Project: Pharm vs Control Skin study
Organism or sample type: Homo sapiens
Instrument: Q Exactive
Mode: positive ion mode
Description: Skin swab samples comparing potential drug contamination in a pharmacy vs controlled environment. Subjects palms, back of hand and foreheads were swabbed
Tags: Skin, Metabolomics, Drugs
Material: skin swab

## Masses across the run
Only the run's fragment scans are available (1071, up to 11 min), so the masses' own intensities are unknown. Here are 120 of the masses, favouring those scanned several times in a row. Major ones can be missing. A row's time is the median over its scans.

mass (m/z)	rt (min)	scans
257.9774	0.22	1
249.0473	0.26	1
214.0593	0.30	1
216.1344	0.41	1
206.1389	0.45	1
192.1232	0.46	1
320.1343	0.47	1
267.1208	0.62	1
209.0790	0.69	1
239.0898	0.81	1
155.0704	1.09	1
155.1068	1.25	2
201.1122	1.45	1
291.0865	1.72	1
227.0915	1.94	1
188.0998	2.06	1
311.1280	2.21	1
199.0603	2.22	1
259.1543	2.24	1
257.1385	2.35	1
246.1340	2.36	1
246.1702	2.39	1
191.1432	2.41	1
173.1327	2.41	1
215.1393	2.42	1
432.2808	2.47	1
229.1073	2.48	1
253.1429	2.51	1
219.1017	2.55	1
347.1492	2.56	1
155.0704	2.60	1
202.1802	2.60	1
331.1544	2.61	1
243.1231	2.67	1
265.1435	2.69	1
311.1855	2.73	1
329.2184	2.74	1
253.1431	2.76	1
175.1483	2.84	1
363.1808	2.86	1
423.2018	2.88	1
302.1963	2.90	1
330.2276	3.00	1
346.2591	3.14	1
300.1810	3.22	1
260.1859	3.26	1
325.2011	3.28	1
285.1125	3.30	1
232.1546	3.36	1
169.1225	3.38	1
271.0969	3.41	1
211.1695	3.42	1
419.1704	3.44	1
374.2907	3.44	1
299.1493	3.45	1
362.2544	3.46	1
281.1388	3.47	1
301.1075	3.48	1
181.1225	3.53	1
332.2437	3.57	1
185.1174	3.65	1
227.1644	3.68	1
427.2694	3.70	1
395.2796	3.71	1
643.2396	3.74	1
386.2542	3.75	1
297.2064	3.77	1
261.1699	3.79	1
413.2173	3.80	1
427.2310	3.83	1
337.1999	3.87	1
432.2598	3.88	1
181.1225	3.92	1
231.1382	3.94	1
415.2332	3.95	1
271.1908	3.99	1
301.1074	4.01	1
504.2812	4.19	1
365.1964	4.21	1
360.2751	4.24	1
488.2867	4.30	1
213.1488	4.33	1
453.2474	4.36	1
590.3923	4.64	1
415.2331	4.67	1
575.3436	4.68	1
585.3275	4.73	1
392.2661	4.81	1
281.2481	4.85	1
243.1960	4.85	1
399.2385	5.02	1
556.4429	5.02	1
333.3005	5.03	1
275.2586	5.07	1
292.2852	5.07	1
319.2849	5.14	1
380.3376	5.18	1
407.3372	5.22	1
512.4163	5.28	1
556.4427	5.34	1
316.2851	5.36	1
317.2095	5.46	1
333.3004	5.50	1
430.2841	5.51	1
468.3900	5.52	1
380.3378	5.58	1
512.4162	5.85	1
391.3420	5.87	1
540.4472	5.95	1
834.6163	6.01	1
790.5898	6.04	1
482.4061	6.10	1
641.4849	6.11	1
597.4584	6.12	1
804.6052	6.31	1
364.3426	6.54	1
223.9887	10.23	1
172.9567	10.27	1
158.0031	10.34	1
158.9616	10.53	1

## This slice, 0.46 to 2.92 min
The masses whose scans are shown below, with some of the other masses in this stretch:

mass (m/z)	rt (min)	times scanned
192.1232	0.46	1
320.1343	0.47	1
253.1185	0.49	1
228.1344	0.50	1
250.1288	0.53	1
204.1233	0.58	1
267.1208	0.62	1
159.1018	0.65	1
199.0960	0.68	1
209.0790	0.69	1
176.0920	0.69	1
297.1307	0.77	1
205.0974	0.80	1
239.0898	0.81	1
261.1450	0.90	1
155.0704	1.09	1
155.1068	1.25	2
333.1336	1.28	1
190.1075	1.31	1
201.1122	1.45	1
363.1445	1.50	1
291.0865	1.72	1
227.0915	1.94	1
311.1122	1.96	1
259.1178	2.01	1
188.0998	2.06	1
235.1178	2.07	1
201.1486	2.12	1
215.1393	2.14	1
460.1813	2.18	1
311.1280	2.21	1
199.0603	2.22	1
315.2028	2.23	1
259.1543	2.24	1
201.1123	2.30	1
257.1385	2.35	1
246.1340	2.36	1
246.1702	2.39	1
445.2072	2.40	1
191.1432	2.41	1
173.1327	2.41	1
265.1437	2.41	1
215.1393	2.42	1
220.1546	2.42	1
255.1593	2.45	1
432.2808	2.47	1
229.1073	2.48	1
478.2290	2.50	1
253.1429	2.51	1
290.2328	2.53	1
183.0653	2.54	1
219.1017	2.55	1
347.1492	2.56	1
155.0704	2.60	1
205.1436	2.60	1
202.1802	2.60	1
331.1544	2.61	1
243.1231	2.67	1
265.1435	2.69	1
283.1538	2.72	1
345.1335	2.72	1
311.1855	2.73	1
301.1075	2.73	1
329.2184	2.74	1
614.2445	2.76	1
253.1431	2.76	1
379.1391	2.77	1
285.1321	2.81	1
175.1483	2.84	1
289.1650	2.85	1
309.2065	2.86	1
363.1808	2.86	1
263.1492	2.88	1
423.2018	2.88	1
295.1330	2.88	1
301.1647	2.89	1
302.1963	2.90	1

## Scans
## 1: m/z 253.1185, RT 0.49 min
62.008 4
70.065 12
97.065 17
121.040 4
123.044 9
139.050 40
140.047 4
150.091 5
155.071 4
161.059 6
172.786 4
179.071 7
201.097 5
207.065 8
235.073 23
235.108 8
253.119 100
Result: Ion C12H17N2O4+, likely [M+H]+ of C12H16N2O4; structure open.
Fragment ions: 253.119 C12H17N2O4+ precursor | 235.108 C12H15N2O3+ loss of H2O | 207.065 C11H11O4+ loss of CH6N2 | 179.071 C10H11O3+ loss of C2H6N2O | 161.059 C10H9O2+ loss of C2H8N2O2 | 155.071 C8H11O3+ loss of C4H6N2O | 150.091 C9H12NO+ | 140.047 C7H8O3+• | 139.050 C6H7N2O2+ | 123.044 C7H7O2+ | 121.040 C6H5N2O+ | 97.065 C6H9O+ | 70.065 C4H8N+

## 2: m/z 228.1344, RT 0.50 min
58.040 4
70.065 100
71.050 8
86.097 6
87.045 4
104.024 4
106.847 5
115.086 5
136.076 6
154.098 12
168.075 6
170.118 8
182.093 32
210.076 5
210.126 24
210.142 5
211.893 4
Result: Ion C10H18N3O3+, likely [M+H]+ of C10H17N3O3; structure open.
Fragment ions: 182.093 C8H12N3O2+ loss of C2H6O | 170.118 C9H16NO2+ loss of CH2N2O | 154.098 C7H12N3O+ loss of C3H6O2 | 136.076 C8H10NO+ loss of C2H8N2O2 | 115.086 C5H11N2O+ | 87.045 C4H7O2+ | 86.097 C5H12N+ | 71.050 C4H7O+ | 70.065 C4H8N+

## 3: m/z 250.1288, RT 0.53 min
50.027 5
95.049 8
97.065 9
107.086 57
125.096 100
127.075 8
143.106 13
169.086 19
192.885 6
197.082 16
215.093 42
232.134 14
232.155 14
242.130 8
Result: Ion C10H20NO6+, likely [M+NH4]+ of C10H16O6; structure open.
Fragment ions: 215.093 C10H15O5+ loss of H2O + NH3 | 197.082 C10H13O4+ loss of 2 H2O + NH3 | 169.086 C9H13O3+ | 143.106 C8H15O2+ | 127.075 C7H11O2+ | 125.096 C8H13O+ | 107.086 C8H11+ | 97.065 C6H9O+ | 95.049 C6H7O+

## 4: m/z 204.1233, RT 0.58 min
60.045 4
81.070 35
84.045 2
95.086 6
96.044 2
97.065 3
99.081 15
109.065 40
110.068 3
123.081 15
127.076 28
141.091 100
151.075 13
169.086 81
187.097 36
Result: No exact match. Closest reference: gamma-Octanolactone, CCCCC1CCC(=O)O1 ([M+NH4]+ 160.1332), shifted by +43.9898 (+CO2). That gives C9H14O4 ([M+NH4]+). Likely change: a carboxyl group added. The link is tentative.
Fragment ions: 187.097 C9H15O4+ loss of NH3 | 169.086 C9H13O3+ loss of H2O + NH3 | 151.075 C9H11O2+ loss of 2 H2O + NH3 | 141.091 C8H13O2+ loss of CH5NO2 | 127.076 C7H11O2+ loss of C2H7NO2 | 81.070 C6H9+

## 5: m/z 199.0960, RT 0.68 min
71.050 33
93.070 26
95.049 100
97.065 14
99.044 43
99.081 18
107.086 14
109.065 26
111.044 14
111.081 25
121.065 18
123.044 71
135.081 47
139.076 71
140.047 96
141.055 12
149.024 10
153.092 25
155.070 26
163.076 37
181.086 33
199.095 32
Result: Ion formula probably C10H15O4+. A better scan would help confirm this.
Fragment ions: 199.095 C10H15O4+ precursor | 181.086 C10H13O3+ loss of H2O | 163.076 C10H11O2+ loss of 2 H2O | 155.070 C8H11O3+ loss of C2H4O | 153.092 C9H13O2+ loss of CH2O2 | 141.055 C7H9O3+ loss of C3H6O | 140.047 C7H8O3+• | 139.076 C8H11O2+ loss of C2H4O2 | 135.081 C9H11O+ loss of CH2O2 + H2O | 123.044 C7H7O2+ loss of C3H8O2 | 121.065 C8H9O+ loss of C2H6O3 | 111.081 C7H11O+ loss of C3H4O3 | 111.044 C6H7O2+ loss of C4H8O2 | 109.065 C7H9O+ loss of C3H6O3 | 107.086 C8H11+ loss of C2H4O4 | 99.081 C6H11O+ | 99.044 C5H7O2+ | 97.065 C6H9O+ | 95.049 C6H7O+ | 93.070 C7H9+ | 71.050 C4H7O+

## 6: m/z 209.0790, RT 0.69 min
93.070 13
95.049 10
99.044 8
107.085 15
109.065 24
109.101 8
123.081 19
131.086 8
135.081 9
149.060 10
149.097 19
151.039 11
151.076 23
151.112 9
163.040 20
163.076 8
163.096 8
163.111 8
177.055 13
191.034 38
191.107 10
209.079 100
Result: Ion C9H14NaO4+, likely [M+Na]+ of C9H14O4; structure open. Another ion of the same compound would help confirm this.
Fragment ions: 209.079 C9H14NaO4+ precursor | 151.076 C9H11O2+ | 149.060 C9H9O2+ | 135.081 C9H11O+ | 109.065 C7H9O+ | 107.085 C8H11+ | 99.044 C5H7O2+ | 95.049 C6H7O+ | 93.070 C7H9+

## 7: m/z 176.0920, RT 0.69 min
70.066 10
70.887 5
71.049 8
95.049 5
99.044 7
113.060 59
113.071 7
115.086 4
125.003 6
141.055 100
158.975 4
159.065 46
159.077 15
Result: Ion C7H14NO4+, likely [M+NH4]+ of C7H10O4; structure open.
Fragment ions: 159.065 C7H11O4+ loss of NH3 | 141.055 C7H9O3+ loss of H2O + NH3 | 113.060 C6H9O2+ loss of CH5NO2 | 99.044 C5H7O2+ loss of C2H7NO2 | 95.049 C6H7O+ | 71.049 C4H7O+

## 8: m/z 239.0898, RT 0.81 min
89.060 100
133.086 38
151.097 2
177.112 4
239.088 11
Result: Ion C10H16NaO5+, likely [M+Na]+ of C10H16O5; structure open. A better scan would help confirm this.
Fragment ions: 239.088 C10H16NaO5+ precursor | 133.086 C6H13O3+ | 89.060 C4H9O2+

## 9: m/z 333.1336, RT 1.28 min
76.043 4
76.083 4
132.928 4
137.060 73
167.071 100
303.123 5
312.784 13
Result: Ion formula C18H21O6+; adduct and structure open.
Fragment ions: 303.123 C17H19O5+ loss of CH2O | 167.071 C9H11O3+ | 137.060 C8H9O2+

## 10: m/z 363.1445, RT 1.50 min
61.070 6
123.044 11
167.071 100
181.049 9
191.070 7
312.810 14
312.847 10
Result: Ion C19H23O7+, likely [M+H]+ of C19H22O7; structure open.
Fragment ions: 191.070 C11H11O3+ | 181.049 C9H9O4+ | 167.071 C9H11O3+ | 123.044 C7H7O2+

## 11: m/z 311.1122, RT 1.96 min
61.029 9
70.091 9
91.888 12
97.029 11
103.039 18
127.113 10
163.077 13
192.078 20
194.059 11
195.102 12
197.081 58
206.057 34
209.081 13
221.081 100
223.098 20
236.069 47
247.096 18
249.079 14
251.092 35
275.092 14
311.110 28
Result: Ion formula C15H19O7+; adduct and structure open.
Fragment ions: 311.110 C15H19O7+ precursor | 275.092 C15H15O5+ loss of 2 H2O | 251.092 C13H15O5+ loss of C2H4O2 | 236.069 C12H12O5+• | 223.098 C12H15O4+ loss of C3H4O3 | 221.081 C12H13O4+ loss of C3H6O3 | 209.081 C11H13O4+ | 206.057 C11H10O4+• | 197.081 C10H13O4+ | 195.102 C11H15O3+ | 192.078 C11H12O3+• | 103.039 C4H7O3+ | 97.029 C5H5O2+ | 61.029 C2H5O2+

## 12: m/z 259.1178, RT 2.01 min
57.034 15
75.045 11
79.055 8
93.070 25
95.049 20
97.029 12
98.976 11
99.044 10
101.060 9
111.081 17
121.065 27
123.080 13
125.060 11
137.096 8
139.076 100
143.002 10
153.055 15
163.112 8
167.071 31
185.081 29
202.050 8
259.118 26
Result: Ion C12H19O6+, likely [M+H]+ of C12H18O6; structure open.
Fragment ions: 259.118 C12H19O6+ precursor | 185.081 C9H13O4+ loss of C3H6O2 | 167.071 C9H11O3+ loss of C3H8O3 | 163.112 C11H15O+ loss of CH4O5 | 153.055 C8H9O3+ | 139.076 C8H11O2+ | 137.096 C9H13O+ | 125.060 C7H9O2+ | 121.065 C8H9O+ | 111.081 C7H11O+ | 101.060 C5H9O2+ | 99.044 C5H7O2+ | 97.029 C5H5O2+ | 95.049 C6H7O+ | 93.070 C7H9+ | 79.055 C6H7+ | 75.045 C3H7O2+ | 57.034 C3H5O+

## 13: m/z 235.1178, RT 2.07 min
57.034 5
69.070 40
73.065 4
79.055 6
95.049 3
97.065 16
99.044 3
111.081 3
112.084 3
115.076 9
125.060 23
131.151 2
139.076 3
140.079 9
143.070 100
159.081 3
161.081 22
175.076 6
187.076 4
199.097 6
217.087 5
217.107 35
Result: Ion C10H19O6+, likely [M+H]+ of C10H18O6; structure open. Likely class: Hydroxy acids and derivatives.
Ranked candidates for C10H18O6 [M+H]+: 7-(2,3-dihydroxypropoxy)-7-oxoheptanoic acid, O=C(O)CCCCCC(=O)OCC(O)CO (in silico): 12% | O=C(O)CCCCCC(=O)OC(CO)CO (in silico): 5% | CC(CC(C)C(=O)OC(CO)CO)C(=O)O: 3% | something else: 80%
Fragment ions: 217.107 C10H17O5+ loss of H2O | 199.097 C10H15O4+ loss of 2 H2O | 161.081 C7H13O4+ loss of C3H6O2 | 143.070 C7H11O3+ loss of C3H8O3 | 125.060 C7H9O2+ | 115.076 C6H11O2+ | 97.065 C6H9O+ | 79.055 C6H7+ | 69.070 C5H9+ | 57.034 C3H5O+

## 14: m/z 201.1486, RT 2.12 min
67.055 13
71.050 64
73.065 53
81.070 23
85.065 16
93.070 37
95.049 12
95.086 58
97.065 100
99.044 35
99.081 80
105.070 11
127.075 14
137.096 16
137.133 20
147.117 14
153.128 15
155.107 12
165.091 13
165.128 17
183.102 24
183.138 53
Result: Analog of 5-Dodecanolide (CCCCCCCC1CCCC(=O)O1); mass difference +1.9793, +O -CH2. Likely C11H20O3, observed as [M+H]+. The formula is firmer than the structure.
Fragment ions: 183.138 C11H19O2+ loss of H2O | 165.128 C11H17O+ loss of 2 H2O | 155.107 C9H15O2+ loss of C2H6O | 153.128 C10H17O+ loss of CH4O2 | 137.096 C9H13O+ | 127.075 C7H11O2+ loss of C4H10O | 99.081 C6H11O+ | 99.044 C5H7O2+ | 97.065 C6H9O+ | 95.086 C7H11+ | 95.049 C6H7O+ | 93.070 C7H9+ | 85.065 C5H9O+ | 81.070 C6H9+ | 73.065 C4H9O+ | 71.050 C4H7O+ | 67.055 C5H7+

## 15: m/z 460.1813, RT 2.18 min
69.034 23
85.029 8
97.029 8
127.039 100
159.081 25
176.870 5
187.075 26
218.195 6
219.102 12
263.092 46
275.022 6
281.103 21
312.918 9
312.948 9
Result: Ion C20H30NO11+, likely [M+NH4]+ of C20H26O11; structure open.
Fragment ions: 281.103 C14H17O6+ | 263.092 C14H15O5+ | 219.102 C13H15O3+ | 187.075 C12H11O2+ | 159.081 C11H11O+ | 127.039 C6H7O3+ | 97.029 C5H5O2+ | 85.029 C4H5O2+ | 69.034 C4H5O+

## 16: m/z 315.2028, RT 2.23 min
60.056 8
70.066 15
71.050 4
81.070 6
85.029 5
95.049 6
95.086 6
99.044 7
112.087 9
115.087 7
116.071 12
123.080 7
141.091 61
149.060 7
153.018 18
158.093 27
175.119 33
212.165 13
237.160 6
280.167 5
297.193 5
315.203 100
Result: Ion C14H27N4O4+, likely [M+H]+ of C14H26N4O4; structure open. Likely class: Carboxylic acids and derivatives.
Ranked candidates for C14H26N4O4 [M+H]+: CCCCC(=O)CCC(=O)NC(CCCNC(=N)N)C(=O)O (in silico): 13% | CCCCCC(=O)CC(=O)NC(CCCNC(=N)N)C(=O)O (in silico): 4% | CCCC(=O)CCCC(=O)NC(CCCNC(=N)N)C(=O)O (in silico): 3% | something else: 80%
Fragment ions: 315.203 C14H27N4O4+ precursor | 297.193 C14H25N4O3+ loss of H2O | 237.160 C13H21N2O2+ loss of CH6N2O2 | 212.165 C12H22NO2+ | 175.119 C6H15N4O2+ | 158.093 C6H12N3O2+ | 153.018 C7H5O4+ | 149.060 C9H9O2+ | 141.091 C8H13O2+ | 116.071 C5H10NO2+ | 115.087 C5H11N2O+ | 112.087 C5H10N3+ | 99.044 C5H7O2+ | 95.086 C7H11+ | 95.049 C6H7O+ | 85.029 C4H5O2+ | 81.070 C6H9+ | 71.050 C4H7O+ | 70.066 C4H8N+

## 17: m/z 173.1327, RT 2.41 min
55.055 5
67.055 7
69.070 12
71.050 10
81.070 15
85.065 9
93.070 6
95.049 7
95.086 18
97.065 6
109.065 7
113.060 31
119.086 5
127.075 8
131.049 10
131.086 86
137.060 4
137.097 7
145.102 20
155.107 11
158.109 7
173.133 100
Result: Ion formula C13H17+; adduct and structure open.
Fragment ions: 173.133 C13H17+ precursor | 145.102 C11H13+ loss of C2H4 | 131.086 C10H11+ loss of C3H6 | 119.086 C9H11+ loss of C4H6 | 95.086 C7H11+ loss of C6H6 | 93.070 C7H9+ loss of C6H8 | 81.070 C6H9+ loss of C7H8 | 69.070 C5H9+ | 67.055 C5H7+ | 55.055 C4H7+

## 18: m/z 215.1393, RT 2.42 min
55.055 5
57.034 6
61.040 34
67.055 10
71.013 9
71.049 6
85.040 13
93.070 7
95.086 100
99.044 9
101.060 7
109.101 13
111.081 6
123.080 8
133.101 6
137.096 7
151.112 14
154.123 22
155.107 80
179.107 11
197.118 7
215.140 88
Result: Ion C10H19N2O3+, likely [M+H]+ of C10H18N2O3; structure open.
Ranked candidates for C10H18N2O3 [M+H]+: Dethiobiotin, CC1NC(=O)NC1CCCCCC(=O)O: 33% | something else: 67%
Fragment ions: 215.140 C10H19N2O3+ precursor | 155.107 C9H15O2+ loss of CH4N2O | 154.123 C9H16NO+ loss of CH3NO2 | 137.096 C9H13O+ loss of CH6N2O2 | 111.081 C7H11O+ | 109.101 C8H13+ | 101.060 C5H9O2+ | 99.044 C5H7O2+ | 95.086 C7H11+ | 93.070 C7H9+ | 85.040 C3H5N2O+ | 71.049 C4H7O+ | 71.013 C3H3O2+ | 67.055 C5H7+ | 57.034 C3H5O+ | 55.055 C4H7+

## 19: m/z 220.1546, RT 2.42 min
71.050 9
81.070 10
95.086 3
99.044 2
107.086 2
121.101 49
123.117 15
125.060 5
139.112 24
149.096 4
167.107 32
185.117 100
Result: Ion C10H22NO4+, likely [M+NH4]+ of C10H18O4; structure open.
Fragment ions: 185.117 C10H17O3+ loss of H2O + NH3 | 167.107 C10H15O2+ loss of 2 H2O + NH3 | 139.112 C9H15O+ | 125.060 C7H9O2+ | 123.117 C9H15+ | 121.101 C9H13+ | 81.070 C6H9+ | 71.050 C4H7O+

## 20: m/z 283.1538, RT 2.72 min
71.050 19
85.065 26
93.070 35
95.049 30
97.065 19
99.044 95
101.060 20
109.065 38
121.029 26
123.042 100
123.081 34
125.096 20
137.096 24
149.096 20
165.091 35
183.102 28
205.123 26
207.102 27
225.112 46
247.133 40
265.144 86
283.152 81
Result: Precursor loses H2O to 265.144, 2 H2O to 247.133, C6H10O4 to 137.096. Fragments with one fitting formula: 165.091 C10H13O2+, 149.096 C10H13O+, 137.096 C9H13O+, 125.096 C8H13O+, 109.065 C7H9O+, 101.060 C5H9O2+, 99.044 C5H7O2+, 97.065 C6H9O+, 95.049 C6H7O+, 93.070 C7H9+, 85.065 C5H9O+, 71.050 C4H7O+.

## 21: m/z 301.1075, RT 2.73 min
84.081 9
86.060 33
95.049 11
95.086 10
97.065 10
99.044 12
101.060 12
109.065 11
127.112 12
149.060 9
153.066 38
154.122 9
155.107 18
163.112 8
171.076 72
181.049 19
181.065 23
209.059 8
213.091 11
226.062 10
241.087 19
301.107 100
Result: Precursor loses C2H4O2 to 241.087. Fragments with one fitting formula: 171.076 C7H11N2O3+, 163.112 C11H15O+, 153.066 C7H9N2O2+, 109.065 C7H9O+, 101.060 C5H9O2+, 99.044 C5H7O2+, 97.065 C6H9O+, 95.086 C7H11+, 95.049 C6H7O+, 86.060 C4H8NO+, 84.081 C5H10N+.

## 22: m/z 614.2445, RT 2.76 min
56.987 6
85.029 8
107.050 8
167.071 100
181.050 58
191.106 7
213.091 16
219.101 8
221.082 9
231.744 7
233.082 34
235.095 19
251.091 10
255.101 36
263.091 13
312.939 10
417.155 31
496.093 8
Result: Tentatively COc1cc(C(=O)C2COC(c3cc(OC)c(OC4OC(CO)C(O)C(O)C4O)c(OC)c3)C2CO)cc(OC)c1O or a related isomer (C28H36O14, [M+NH4]+). Likely class: Lignan glycosides.
Fragment ions: 417.155 C22H25O8+ | 255.101 C16H15O3+ | 251.091 C13H15O5+ | 233.082 C13H13O4+ | 213.091 C14H13O2+ | 191.106 C12H15O2+ | 181.050 C9H9O4+ | 167.071 C9H11O3+ | 107.050 C7H7O+ | 85.029 C4H5O2+

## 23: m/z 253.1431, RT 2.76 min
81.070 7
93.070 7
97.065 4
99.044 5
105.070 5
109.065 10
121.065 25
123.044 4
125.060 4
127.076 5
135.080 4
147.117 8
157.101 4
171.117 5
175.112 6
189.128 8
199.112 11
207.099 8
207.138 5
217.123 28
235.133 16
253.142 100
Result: Precursor loses H2O to 235.133, 2 H2O to 217.123, 3 H2O to 199.112, CH2O2 + H2O to 189.128. Formula candidates: C14H21O4+, score 0.87. The first would be C14H20O4 as [M+H]+. Under C14H21O4+: assigned product ions: 235.133 C14H19O3+, 217.123 C14H17O2+, 207.138 C13H19O2+, 199.112 C14H15O+, 189.128 C13H17O+, 175.112 C12H15O+, 171.117 C13H15+, 157.101 C12H13+, 147.117 C11H15+, 135.080 C9H11O+, 127.076 C7H11O2+, 125.060 C7H9O2+, 123.044 C7H7O2+, 121.065 C8H9O+, 109.065 C7H9O+, 105.070 C8H9+, 99.044 C5H7O2+, 97.065 C6H9O+, 93.070 C7H9+, 81.070 C6H9+. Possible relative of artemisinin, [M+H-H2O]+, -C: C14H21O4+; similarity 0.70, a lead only.

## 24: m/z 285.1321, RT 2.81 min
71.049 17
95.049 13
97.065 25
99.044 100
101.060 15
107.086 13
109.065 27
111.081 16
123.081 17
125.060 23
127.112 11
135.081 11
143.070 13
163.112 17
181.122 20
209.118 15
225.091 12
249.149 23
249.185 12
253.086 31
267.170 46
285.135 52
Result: Ion formula probably C14H21O6+.
Fragment ions: 285.135 C14H21O6+ precursor | 209.118 C12H17O3+ loss of C2H4O3 | 181.122 C11H17O2+ | 163.112 C11H15O+ | 143.070 C7H11O3+ | 135.081 C9H11O+ | 127.112 C8H15O+ | 125.060 C7H9O2+ | 111.081 C7H11O+ | 109.065 C7H9O+ | 107.086 C8H11+ | 101.060 C5H9O2+ | 99.044 C5H7O2+ | 97.065 C6H9O+ | 95.049 C6H7O+ | 71.049 C4H7O+

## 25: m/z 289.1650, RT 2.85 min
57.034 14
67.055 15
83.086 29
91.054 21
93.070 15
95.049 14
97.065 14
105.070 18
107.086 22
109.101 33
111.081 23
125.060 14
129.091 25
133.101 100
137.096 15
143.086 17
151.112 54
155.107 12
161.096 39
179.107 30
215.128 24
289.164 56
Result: A weak lead: MG 11:2;O2, C14H24O6, [M+H]+.
Fragment ions: 289.164 C14H25O6+ precursor | 215.128 C11H19O4+ loss of C3H6O2 | 179.107 C11H15O2+ | 161.096 C11H13O+ | 155.107 C9H15O2+ | 151.112 C10H15O+ | 143.086 C11H11+ | 137.096 C9H13O+ | 133.101 C10H13+ | 129.091 C7H13O2+ | 125.060 C7H9O2+ | 111.081 C7H11O+ | 109.101 C8H13+ | 107.086 C8H11+ | 105.070 C8H9+ | 97.065 C6H9O+ | 95.049 C6H7O+ | 93.070 C7H9+ | 91.054 C7H7+ | 83.086 C6H11+ | 67.055 C5H7+ | 57.034 C3H5O+

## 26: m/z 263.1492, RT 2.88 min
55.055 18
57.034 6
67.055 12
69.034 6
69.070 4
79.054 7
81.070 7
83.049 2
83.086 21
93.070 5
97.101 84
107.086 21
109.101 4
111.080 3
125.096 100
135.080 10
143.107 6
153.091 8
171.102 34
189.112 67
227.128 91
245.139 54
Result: Tentative: MG 9:1;O2 (C12H22O6, [M+H]+). Class: monoacylglycerol.
Fragment ions: 245.139 C12H21O5+ loss of H2O | 227.128 C12H19O4+ loss of 2 H2O | 189.112 C9H17O4+ loss of C3H6O2 | 171.102 C9H15O3+ loss of C3H8O3 | 153.091 C9H13O2+ | 143.107 C8H15O2+ | 135.080 C9H11O+ | 125.096 C8H13O+ | 111.080 C7H11O+ | 109.101 C8H13+ | 107.086 C8H11+ | 97.101 C7H13+ | 93.070 C7H9+ | 83.086 C6H11+ | 83.049 C5H7O+ | 81.070 C6H9+ | 79.054 C6H7+ | 69.070 C5H9+ | 69.034 C4H5O+ | 67.055 C5H7+ | 57.034 C3H5O+ | 55.055 C4H7+

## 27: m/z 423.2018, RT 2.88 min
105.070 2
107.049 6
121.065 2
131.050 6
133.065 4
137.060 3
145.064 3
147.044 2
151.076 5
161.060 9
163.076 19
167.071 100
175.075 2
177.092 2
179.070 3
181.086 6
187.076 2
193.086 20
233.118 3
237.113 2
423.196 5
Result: [M+H]+ of C22H30O8; best candidate, uncertain: 5,5'-Dimethoxysecoisolariciresinol, COc1cc(CC(CO)C(CO)Cc2cc(OC)c(O)c(OC)c2)cc(OC)c1O. Likely class: Dibenzylbutane lignans.
Ranked candidates for C22H30O8 [M+H]+: 5,5'-Dimethoxysecoisolariciresinol, COc1cc(CC(CO)C(CO)Cc2cc(OC)c(O)c(OC)c2)cc(OC)c1O: 56% | COc1cc(CC(O)C(O)CC(O)CCc2cc(OC)c(O)c(OC)c2)ccc1O: 4% | something else: 40%
Fragment ions: 193.086 C11H13O3+ | 181.086 C10H13O3+ | 167.071 C9H11O3+ | 163.076 C10H11O2+ | 161.060 C10H9O2+ | 151.076 C9H11O2+ | 133.065 C9H9O+ | 131.050 C9H7O+ | 107.049 C7H7O+

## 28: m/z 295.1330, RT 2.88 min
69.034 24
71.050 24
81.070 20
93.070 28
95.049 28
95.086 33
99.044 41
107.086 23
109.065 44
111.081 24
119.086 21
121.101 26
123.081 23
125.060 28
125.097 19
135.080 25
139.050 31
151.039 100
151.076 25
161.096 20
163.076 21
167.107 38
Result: Ion formula C19H19O3+; adduct and structure open. A better scan would help confirm this.
Fragment ions: 163.076 C10H11O2+ | 161.096 C11H13O+ | 151.076 C9H11O2+ | 151.039 C8H7O3+ | 135.080 C9H11O+ | 125.097 C8H13O+ | 125.060 C7H9O2+ | 121.101 C9H13+ | 119.086 C9H11+ | 111.081 C7H11O+ | 109.065 C7H9O+ | 107.086 C8H11+ | 99.044 C5H7O2+ | 95.086 C7H11+ | 95.049 C6H7O+ | 93.070 C7H9+ | 81.070 C6H9+ | 71.050 C4H7O+ | 69.034 C4H5O+

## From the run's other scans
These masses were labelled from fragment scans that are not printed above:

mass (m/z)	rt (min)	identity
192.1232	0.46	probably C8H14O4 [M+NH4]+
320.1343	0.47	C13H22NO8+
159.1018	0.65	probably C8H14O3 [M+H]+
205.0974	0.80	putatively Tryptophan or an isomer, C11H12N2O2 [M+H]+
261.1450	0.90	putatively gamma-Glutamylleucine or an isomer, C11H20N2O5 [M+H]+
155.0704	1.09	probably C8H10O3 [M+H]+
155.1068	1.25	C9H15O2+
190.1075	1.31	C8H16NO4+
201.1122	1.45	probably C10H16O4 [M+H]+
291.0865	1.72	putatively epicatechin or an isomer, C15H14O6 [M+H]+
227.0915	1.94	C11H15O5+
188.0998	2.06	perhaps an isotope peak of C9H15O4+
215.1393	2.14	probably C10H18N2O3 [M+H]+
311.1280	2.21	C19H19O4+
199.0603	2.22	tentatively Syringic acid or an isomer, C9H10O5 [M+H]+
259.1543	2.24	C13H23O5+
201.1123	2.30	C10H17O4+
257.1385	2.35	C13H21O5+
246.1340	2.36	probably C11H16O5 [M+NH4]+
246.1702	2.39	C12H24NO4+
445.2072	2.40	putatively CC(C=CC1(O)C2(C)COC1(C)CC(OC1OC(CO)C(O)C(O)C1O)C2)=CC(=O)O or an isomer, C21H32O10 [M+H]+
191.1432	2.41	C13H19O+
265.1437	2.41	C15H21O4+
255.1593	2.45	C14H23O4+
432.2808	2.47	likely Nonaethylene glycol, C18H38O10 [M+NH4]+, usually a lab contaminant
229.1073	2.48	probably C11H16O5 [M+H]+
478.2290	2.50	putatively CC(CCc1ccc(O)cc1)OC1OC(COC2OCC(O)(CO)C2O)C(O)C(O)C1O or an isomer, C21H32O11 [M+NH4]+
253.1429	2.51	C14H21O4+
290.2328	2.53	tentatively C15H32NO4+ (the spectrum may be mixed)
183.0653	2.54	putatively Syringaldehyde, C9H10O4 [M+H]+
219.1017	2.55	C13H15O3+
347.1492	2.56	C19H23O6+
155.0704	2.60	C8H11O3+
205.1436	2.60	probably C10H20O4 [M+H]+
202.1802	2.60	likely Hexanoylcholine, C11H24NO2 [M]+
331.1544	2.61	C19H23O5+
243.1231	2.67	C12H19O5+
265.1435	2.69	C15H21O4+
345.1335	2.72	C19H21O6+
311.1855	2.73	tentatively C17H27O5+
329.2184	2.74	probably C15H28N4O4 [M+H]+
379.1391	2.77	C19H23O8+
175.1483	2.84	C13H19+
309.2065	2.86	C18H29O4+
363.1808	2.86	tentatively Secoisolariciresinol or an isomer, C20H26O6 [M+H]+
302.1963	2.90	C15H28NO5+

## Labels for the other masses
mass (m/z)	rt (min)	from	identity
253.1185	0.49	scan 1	probably C12H16N2O4 [M+H]+
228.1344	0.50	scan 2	probably C10H17N3O3 [M+H]+
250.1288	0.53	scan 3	probably C10H16O6 [M+NH4]+
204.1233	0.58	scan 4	probably C9H14O4 [M+NH4]+
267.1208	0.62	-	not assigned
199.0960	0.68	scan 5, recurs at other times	tentatively C10H15O4+ (perhaps background, or a peak's tail)
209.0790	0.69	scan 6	probably C9H14O4 [M+Na]+
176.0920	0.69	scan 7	probably C7H10O4 [M+NH4]+
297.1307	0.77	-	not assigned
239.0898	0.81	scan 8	probably C10H16O5 [M+Na]+
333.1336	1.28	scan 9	C18H21O6+
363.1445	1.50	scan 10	probably C19H22O7 [M+H]+
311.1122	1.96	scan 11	C15H19O7+
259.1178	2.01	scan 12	probably C12H18O6 [M+H]+
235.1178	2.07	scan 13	probably C10H18O6 [M+H]+
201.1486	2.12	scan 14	probably C11H20O3 [M+H]+
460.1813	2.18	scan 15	probably C20H26O11 [M+NH4]+
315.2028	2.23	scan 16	probably C14H26N4O4 [M+H]+
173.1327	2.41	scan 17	C13H17+
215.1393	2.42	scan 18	probably C10H18N2O3 [M+H]+
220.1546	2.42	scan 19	probably C10H18O4 [M+NH4]+
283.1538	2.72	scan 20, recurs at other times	not assigned (perhaps background, or a peak's tail)
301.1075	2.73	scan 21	not assigned
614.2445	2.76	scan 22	tentatively COc1cc(C(=O)C2COC(c3cc(OC)c(OC4OC(CO)C(O)C(O)C4O)c(OC)c3)C2CO)cc(OC)c1O or an isomer, C28H36O14 [M+NH4]+
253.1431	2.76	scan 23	not assigned
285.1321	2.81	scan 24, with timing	tentatively C14H21O6+, though it may just be [M+Na]+ of the molecule that gives 263.1492 (tentatively MG 9:1;O2 or an isomer)
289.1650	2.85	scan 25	tentatively MG 11:2;O2, C14H24O6 [M+H]+
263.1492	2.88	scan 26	tentatively MG 9:1;O2 or an isomer, C12H22O6 [M+H]+
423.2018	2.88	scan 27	tentatively 5,5'-Dimethoxysecoisolariciresinol, C22H30O8 [M+H]+
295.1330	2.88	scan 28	probably C19H19O3+
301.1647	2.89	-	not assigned